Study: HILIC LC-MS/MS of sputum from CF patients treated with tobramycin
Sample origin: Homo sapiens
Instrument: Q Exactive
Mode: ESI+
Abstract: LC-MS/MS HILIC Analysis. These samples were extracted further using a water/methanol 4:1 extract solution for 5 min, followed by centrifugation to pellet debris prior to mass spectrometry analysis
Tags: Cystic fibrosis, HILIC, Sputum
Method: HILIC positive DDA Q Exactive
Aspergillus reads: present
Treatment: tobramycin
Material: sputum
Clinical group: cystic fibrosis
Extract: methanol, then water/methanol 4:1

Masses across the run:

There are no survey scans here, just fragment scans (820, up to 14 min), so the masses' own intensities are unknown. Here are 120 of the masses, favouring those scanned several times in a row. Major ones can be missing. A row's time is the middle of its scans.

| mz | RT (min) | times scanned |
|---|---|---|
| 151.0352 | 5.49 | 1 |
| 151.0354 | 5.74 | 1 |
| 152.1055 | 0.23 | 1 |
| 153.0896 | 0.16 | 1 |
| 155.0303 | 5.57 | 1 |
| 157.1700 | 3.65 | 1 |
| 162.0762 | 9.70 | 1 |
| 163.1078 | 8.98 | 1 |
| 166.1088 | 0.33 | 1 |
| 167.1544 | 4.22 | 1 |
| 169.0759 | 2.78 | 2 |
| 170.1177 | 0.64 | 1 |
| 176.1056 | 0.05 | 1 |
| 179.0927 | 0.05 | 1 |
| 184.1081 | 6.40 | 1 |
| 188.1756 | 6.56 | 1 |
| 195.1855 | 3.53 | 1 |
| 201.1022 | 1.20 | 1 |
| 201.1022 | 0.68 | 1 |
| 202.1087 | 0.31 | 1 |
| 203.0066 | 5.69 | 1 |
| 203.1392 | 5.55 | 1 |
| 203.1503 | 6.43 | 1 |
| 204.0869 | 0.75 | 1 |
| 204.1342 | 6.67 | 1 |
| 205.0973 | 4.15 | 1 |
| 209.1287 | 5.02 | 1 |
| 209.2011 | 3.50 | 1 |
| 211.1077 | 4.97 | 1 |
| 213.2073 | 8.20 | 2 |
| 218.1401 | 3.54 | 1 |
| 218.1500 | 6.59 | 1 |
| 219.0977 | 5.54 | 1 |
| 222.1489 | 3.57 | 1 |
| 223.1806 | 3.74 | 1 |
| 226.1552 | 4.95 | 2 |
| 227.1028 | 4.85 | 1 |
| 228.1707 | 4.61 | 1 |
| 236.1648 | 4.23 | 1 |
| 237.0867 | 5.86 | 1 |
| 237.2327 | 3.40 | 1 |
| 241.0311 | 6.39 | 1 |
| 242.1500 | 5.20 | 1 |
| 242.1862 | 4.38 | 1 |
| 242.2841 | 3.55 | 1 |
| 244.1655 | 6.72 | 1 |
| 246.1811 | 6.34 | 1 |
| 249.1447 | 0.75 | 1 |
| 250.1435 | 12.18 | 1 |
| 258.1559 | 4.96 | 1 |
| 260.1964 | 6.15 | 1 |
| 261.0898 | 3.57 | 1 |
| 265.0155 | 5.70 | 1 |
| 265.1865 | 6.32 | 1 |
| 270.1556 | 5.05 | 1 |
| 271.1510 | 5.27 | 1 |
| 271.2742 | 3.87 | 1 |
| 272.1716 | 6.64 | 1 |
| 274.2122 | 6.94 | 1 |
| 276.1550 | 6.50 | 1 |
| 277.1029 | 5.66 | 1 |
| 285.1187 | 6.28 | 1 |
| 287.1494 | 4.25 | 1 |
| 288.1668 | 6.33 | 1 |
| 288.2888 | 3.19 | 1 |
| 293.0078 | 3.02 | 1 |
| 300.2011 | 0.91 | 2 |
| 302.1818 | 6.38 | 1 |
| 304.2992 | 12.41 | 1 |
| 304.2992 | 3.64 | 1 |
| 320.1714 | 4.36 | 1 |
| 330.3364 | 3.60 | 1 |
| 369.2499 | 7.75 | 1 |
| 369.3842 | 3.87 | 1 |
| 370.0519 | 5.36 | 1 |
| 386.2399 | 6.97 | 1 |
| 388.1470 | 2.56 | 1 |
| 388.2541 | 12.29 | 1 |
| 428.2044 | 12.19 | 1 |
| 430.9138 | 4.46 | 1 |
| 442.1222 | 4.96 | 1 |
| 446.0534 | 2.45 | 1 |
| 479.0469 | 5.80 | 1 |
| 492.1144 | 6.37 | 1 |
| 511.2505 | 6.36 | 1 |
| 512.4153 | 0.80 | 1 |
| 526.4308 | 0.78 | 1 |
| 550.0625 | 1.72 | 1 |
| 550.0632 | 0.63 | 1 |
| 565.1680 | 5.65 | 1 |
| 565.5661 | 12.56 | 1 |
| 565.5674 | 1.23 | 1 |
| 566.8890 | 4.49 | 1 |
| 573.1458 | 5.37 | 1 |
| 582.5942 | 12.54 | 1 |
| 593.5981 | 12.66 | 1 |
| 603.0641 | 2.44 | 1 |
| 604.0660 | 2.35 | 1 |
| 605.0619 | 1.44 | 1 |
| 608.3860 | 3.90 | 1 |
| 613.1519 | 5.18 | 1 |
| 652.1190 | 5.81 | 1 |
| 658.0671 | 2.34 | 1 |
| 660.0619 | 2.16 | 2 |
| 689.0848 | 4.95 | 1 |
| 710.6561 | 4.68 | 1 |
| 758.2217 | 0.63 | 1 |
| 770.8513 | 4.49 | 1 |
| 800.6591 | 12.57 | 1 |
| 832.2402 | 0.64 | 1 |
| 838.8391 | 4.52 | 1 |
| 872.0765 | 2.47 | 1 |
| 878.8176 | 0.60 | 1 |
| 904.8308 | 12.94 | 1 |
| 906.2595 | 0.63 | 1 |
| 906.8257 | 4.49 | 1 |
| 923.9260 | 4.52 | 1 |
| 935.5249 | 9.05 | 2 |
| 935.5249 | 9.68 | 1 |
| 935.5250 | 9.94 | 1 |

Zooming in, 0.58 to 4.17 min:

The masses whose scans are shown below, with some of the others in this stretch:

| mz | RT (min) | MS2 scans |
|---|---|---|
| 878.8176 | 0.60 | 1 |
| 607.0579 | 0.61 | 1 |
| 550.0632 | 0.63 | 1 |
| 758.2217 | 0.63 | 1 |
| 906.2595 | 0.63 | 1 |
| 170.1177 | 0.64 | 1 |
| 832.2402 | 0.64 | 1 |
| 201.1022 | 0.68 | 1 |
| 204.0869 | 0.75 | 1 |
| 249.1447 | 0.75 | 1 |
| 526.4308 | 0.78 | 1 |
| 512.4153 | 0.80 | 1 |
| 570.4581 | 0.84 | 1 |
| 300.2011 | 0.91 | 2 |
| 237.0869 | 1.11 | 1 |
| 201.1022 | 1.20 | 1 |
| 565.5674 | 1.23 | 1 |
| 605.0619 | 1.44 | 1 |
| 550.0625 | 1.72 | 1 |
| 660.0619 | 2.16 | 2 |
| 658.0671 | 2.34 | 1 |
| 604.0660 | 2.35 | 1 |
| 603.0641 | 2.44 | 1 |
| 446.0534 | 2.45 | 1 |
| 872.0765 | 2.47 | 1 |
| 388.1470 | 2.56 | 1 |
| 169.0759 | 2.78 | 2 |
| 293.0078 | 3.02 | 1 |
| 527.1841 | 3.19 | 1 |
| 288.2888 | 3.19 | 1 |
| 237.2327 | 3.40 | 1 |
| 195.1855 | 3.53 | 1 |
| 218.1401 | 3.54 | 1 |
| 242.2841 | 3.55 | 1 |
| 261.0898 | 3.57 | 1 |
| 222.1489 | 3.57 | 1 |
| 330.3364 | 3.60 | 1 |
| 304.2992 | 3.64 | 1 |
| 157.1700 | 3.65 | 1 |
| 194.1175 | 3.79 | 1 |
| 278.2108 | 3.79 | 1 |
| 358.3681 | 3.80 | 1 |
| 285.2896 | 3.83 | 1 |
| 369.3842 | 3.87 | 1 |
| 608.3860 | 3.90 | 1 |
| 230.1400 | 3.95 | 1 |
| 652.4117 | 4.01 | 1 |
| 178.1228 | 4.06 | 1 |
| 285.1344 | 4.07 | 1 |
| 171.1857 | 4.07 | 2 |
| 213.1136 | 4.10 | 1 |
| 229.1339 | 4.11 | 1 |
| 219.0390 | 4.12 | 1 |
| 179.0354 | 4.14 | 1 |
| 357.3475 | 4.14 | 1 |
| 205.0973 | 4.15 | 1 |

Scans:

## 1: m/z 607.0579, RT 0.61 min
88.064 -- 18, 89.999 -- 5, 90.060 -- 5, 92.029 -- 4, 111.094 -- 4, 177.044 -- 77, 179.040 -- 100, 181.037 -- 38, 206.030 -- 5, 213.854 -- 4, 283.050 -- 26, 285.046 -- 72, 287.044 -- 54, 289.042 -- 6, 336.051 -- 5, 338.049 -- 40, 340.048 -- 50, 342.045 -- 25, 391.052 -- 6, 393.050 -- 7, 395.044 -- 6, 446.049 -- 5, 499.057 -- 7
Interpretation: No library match. Tentative formulas, best first: C26H15N4O14+ 0.13.

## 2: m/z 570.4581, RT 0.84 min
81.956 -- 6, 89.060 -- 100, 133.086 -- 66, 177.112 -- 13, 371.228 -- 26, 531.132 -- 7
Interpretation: Likely formula C29H60O9 ([M+NH4]+, ion C29H64NO9+). Likely class: Organooxygen compounds.
Peak assignments: 371.228 = C16H35O9+ (C13H29N lost); 177.112 = C8H17O4+; 133.086 = C6H13O3+; 89.060 = C4H9O2+
Ranked candidates for C29H60O9 [M+NH4]+: 0.26 CCCCCCCCCCCC(C)OCCOCCOCCOCCOCCOCCOCCOCCO; 0.14 CCCCCCCCCCCCCOCCOCCOCCOCCOCCOCCOCCOCCO; 0.04 CCCCCCCCCCC(CC)OCCOCCOCCOCCOCCOCCOCCOCCO (in silico); 0.03 CCCCCCC(CCCCCC)OCCOCCOCCOCCOCCOCCOCCOCCO (in silico); 0.53 other

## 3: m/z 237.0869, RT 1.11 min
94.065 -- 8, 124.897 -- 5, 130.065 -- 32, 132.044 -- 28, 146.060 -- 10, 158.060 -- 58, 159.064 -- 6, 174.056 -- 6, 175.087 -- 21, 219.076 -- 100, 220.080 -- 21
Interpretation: Likely formula C11H12N2O4 ([M+H]+, ion C11H13N2O4+).
Peak assignments: 219.076 = C11H11N2O3+ (H2O lost); 175.087 = C10H11N2O+ (CH2O3 lost); 174.056 = C10H8NO2+ (CH5NO2 lost); 158.060 = C10H8NO+ (CH5NO3 lost); 146.060 = C9H8NO+ (C2H5NO3 lost); 132.044 = C8H6NO+ (C3H7NO3 lost); 130.065 = C9H8N+ (C2H5NO4 lost); 94.065 = C6H8N+ (C5H5NO4 lost)

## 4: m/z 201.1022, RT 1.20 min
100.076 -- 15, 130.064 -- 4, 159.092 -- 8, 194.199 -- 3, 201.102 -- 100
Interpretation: Likely formula C12H12N2O ([M+H]+, ion C12H13N2O+).

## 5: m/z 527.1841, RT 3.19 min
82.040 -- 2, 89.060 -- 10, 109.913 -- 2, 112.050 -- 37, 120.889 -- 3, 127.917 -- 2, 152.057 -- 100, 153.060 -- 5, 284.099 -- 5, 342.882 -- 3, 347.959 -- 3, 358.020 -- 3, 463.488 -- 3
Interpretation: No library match. No confident formula. Fragments with one fitting formula: 112.050 C4H6N3O+, 89.060 C4H9O2+.

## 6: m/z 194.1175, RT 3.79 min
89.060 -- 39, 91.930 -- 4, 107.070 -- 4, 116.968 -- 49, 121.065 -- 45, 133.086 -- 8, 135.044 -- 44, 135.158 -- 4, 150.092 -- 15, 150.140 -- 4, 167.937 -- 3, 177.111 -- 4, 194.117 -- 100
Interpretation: Best ion formula, uncertain: C11H16NO2+.
Peak assignments: 194.117 = precursor; 150.092 = C9H12NO+ (C2H4O lost); 135.044 = C8H7O2+ (C3H9N lost); 121.065 = C8H9O+ (C3H7NO lost)

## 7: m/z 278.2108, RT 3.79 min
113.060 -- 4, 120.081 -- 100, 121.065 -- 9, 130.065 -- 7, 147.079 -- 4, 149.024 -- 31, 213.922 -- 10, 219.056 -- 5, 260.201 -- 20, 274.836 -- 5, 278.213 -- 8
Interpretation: Best ion formula, uncertain: C17H28NO2+.
Peak assignments: 278.213 = precursor; 260.201 = C17H26NO+ (H2O lost); 130.065 = C9H8N+; 121.065 = C8H9O+ (C9H19NO lost); 120.081 = C8H10N+ (C9H18O2 lost); 113.060 = C6H9O2+ (C11H19N lost)
Ranked candidates for C17H27NO2 [M+H]+: 0.11 4-[2-(benzylamino)ethyl]-2-ethyl-2-methyloxan-4-ol, CCC1(C)CC(O)(CCNCc2ccccc2)CCO1; 0.07 Venlafaxine, COc1ccc(C(CN(C)C)C2(O)CCCCC2)cc1; 0.04 N-[4-(1-hydroxyethyl)phenyl]nonanamide, CCCCCCCCC(=O)Nc1ccc(C(C)O)cc1; 0.78 other

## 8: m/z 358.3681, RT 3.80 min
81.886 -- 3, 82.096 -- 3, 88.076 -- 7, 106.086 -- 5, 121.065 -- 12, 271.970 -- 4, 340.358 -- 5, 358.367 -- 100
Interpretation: Composition C22H48NO2+; not identified further.

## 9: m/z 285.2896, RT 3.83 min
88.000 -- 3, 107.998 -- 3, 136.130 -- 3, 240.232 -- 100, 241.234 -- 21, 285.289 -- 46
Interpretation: Likely formula C17H36N2O ([M+H]+, ion C17H37N2O+).
Peak assignments: 285.289 = precursor; 240.232 = C15H30NO+ (C2H7N lost)
Ranked candidates for C17H36N2O [M+H]+: 0.35 N-[2-(dimethylamino)ethyl]tridecanamide, CCCCCCCCCCCCC(=O)NCCN(C)C; 0.18 N-[3-(Dimethylamino)propyl]dodecanamide, CCCCCCCCCCCC(=O)NCCCN(C)C; 0.04 N-[3-(ethylamino)propyl]dodecanamide, CCCCCCCCCCCC(=O)NCCCNCC; 0.43 other

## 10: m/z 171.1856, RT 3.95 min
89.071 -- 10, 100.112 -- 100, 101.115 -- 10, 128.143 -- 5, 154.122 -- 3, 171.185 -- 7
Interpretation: Likely formula C10H22N2 ([M+H]+, ion C10H23N2+).
Peak assignments: 171.185 = precursor; 128.143 = C8H18N+ (C2H5N lost); 100.112 = C6H14N+ (C4H9N lost)

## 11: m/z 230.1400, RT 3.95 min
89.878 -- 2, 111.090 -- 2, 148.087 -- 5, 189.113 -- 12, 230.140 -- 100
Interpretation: Best ion formula, uncertain: C12H16N5+.
Peak assignments: 230.140 = precursor; 189.113 = C10H13N4+ (C2H3N lost); 148.087 = C8H10N3+ (C4H6N2 lost)

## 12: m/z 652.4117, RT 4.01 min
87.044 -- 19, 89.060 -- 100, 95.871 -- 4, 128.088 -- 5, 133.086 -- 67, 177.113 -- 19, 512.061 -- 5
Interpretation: Likely HO-PEG14-OH, OCCOCCOCCOCCOCCOCCOCCOCCOCCOCCOCCOCCOCCOCCO (C28H58O15, [M+NH4]+). Likely class: Organooxygen compounds.
Peak assignments: 177.113 = C8H17O4+; 133.086 = C6H13O3+; 89.060 = C4H9O2+; 87.044 = C4H7O2+
Ranked candidates for C28H58O15 [M+NH4]+: 0.86 HO-PEG14-OH, OCCOCCOCCOCCOCCOCCOCCOCCOCCOCCOCCOCCOCCOCCO; 0.14 other

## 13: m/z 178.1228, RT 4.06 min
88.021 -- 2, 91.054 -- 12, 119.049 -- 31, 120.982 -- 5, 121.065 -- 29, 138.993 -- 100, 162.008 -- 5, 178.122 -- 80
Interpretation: Best ion formula, uncertain: C11H16NO+.

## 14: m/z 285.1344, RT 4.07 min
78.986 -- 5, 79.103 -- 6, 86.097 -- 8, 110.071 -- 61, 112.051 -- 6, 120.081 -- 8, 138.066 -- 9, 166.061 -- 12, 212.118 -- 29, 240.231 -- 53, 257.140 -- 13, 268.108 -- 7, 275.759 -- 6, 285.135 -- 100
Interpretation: [M+H]+ of C15H16N4O2; a weak lead is CYCLO(-HIS-PHE), O=C1NC(Cc2cnc[nH]2)C(=O)NC1Cc1ccccc1 or something close to it. Likely class: Carboxylic acids and derivatives. A better scan would help confirm this.
Peak assignments: 285.135 = precursor; 268.108 = C15H14N3O2+ (NH3 lost); 257.140 = C14H17N4O+ (CO lost); 212.118 = C13H14N3+ (C2H3NO2 lost); 166.061 = C7H8N3O2+ (C8H9N lost); 138.066 = C6H8N3O+ (C9H9NO lost); 120.081 = C8H10N+ (C7H7N3O2 lost); 112.051 = C4H6N3O+ (C11H11NO lost); 110.071 = C5H8N3+ (C10H9NO2 lost); 86.097 = C5H12N+ (C10H5N3O2 lost)

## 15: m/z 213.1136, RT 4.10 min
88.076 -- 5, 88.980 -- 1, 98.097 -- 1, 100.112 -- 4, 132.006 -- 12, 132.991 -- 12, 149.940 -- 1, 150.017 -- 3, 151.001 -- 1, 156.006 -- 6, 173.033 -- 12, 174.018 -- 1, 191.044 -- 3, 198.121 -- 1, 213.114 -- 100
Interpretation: Likely inorganic or metal-containing ion. A better scan would help confirm this.

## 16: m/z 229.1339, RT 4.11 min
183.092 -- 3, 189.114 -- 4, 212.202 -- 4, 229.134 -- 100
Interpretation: Likely formula C14H16N2O ([M+H]+, ion C14H17N2O+).
Peak assignments: 229.134 = precursor; 189.114 = C12H15NO+•; 183.092 = C12H11N2+ (C2H6O lost)

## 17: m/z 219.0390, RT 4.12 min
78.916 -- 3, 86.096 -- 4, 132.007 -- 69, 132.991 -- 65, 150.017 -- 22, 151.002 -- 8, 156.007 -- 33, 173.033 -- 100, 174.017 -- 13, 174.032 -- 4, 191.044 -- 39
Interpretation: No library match. No confident formula. Losses from the precursor: CO to 191.044, CH3NO to 174.017, CH2O2 to 173.033.

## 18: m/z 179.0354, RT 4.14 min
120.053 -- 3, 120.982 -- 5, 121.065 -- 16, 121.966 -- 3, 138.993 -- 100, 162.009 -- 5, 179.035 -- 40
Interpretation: Reads as iron adduct ion (FeC3H13N3O2+).

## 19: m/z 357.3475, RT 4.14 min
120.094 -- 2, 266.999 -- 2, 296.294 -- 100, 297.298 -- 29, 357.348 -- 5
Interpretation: Likely formula C21H44N2O2 ([M+H]+, ion C21H45N2O2+).
Peak assignments: 357.348 = precursor; 296.294 = C19H38NO+ (C2H7NO lost)

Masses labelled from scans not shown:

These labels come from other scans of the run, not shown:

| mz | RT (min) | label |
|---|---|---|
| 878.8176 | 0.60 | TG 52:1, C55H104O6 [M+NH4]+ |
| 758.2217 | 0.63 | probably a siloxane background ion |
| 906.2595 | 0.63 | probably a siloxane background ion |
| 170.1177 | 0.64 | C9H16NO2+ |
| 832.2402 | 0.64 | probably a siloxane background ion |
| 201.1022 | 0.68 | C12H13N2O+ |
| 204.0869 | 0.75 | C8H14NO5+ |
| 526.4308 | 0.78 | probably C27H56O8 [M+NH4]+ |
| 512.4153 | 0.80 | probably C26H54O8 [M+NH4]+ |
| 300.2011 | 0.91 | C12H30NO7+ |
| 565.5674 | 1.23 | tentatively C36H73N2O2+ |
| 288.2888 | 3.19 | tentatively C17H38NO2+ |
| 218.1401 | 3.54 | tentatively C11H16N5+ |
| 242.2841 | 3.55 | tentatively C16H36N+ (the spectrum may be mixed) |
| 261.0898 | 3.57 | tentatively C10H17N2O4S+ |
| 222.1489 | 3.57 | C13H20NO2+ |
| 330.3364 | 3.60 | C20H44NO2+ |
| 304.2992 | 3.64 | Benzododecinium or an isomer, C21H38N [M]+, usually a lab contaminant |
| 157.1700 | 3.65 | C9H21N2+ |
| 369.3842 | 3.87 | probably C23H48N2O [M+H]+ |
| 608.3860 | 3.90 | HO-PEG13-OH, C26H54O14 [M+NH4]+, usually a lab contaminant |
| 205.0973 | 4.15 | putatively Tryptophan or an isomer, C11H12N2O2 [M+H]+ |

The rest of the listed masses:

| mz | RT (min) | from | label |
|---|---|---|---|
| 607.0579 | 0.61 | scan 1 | unassigned |
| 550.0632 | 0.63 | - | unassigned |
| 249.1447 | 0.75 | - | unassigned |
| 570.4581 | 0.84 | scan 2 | probably C29H60O9 [M+NH4]+ |
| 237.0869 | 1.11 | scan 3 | probably C11H12N2O4 [M+H]+ |
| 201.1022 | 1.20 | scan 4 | probably C12H12N2O [M+H]+ |
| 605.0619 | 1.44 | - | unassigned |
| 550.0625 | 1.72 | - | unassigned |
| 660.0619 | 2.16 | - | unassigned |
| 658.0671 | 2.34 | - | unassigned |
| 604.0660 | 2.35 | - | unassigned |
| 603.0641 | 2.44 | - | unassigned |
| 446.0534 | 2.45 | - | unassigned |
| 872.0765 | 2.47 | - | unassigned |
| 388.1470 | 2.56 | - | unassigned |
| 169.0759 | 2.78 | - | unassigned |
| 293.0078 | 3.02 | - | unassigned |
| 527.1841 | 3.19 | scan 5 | unassigned |
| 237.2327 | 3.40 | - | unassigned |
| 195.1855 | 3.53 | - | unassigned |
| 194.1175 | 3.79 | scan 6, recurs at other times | tentatively C11H16NO2+ (perhaps background, or a peak's tail) |
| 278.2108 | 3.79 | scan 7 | tentatively C17H28NO2+ |
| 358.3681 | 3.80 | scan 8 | probably C22H48NO2+ |
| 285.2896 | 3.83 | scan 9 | probably C17H36N2O [M+H]+ |
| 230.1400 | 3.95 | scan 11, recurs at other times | tentatively C12H16N5+ (perhaps background, or a peak's tail) |
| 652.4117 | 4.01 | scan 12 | likely HO-PEG14-OH, C28H58O15 [M+NH4]+, usually a lab contaminant |
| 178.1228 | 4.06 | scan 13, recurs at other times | tentatively C11H16NO+ (perhaps background, or a peak's tail) |
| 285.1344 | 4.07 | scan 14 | tentatively CYCLO(-HIS-PHE) or an isomer, C15H16N4O2 [M+H]+ |
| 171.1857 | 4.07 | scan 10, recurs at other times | probably C10H22N2 [M+H]+ (perhaps background, or a peak's tail) |
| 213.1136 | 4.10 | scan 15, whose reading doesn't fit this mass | unassigned |
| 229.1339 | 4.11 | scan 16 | probably C14H16N2O [M+H]+ |
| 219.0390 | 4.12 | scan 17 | unassigned |
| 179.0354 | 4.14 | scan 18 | probably an iron adduct ion |
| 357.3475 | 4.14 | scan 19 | probably C21H44N2O2 [M+H]+ |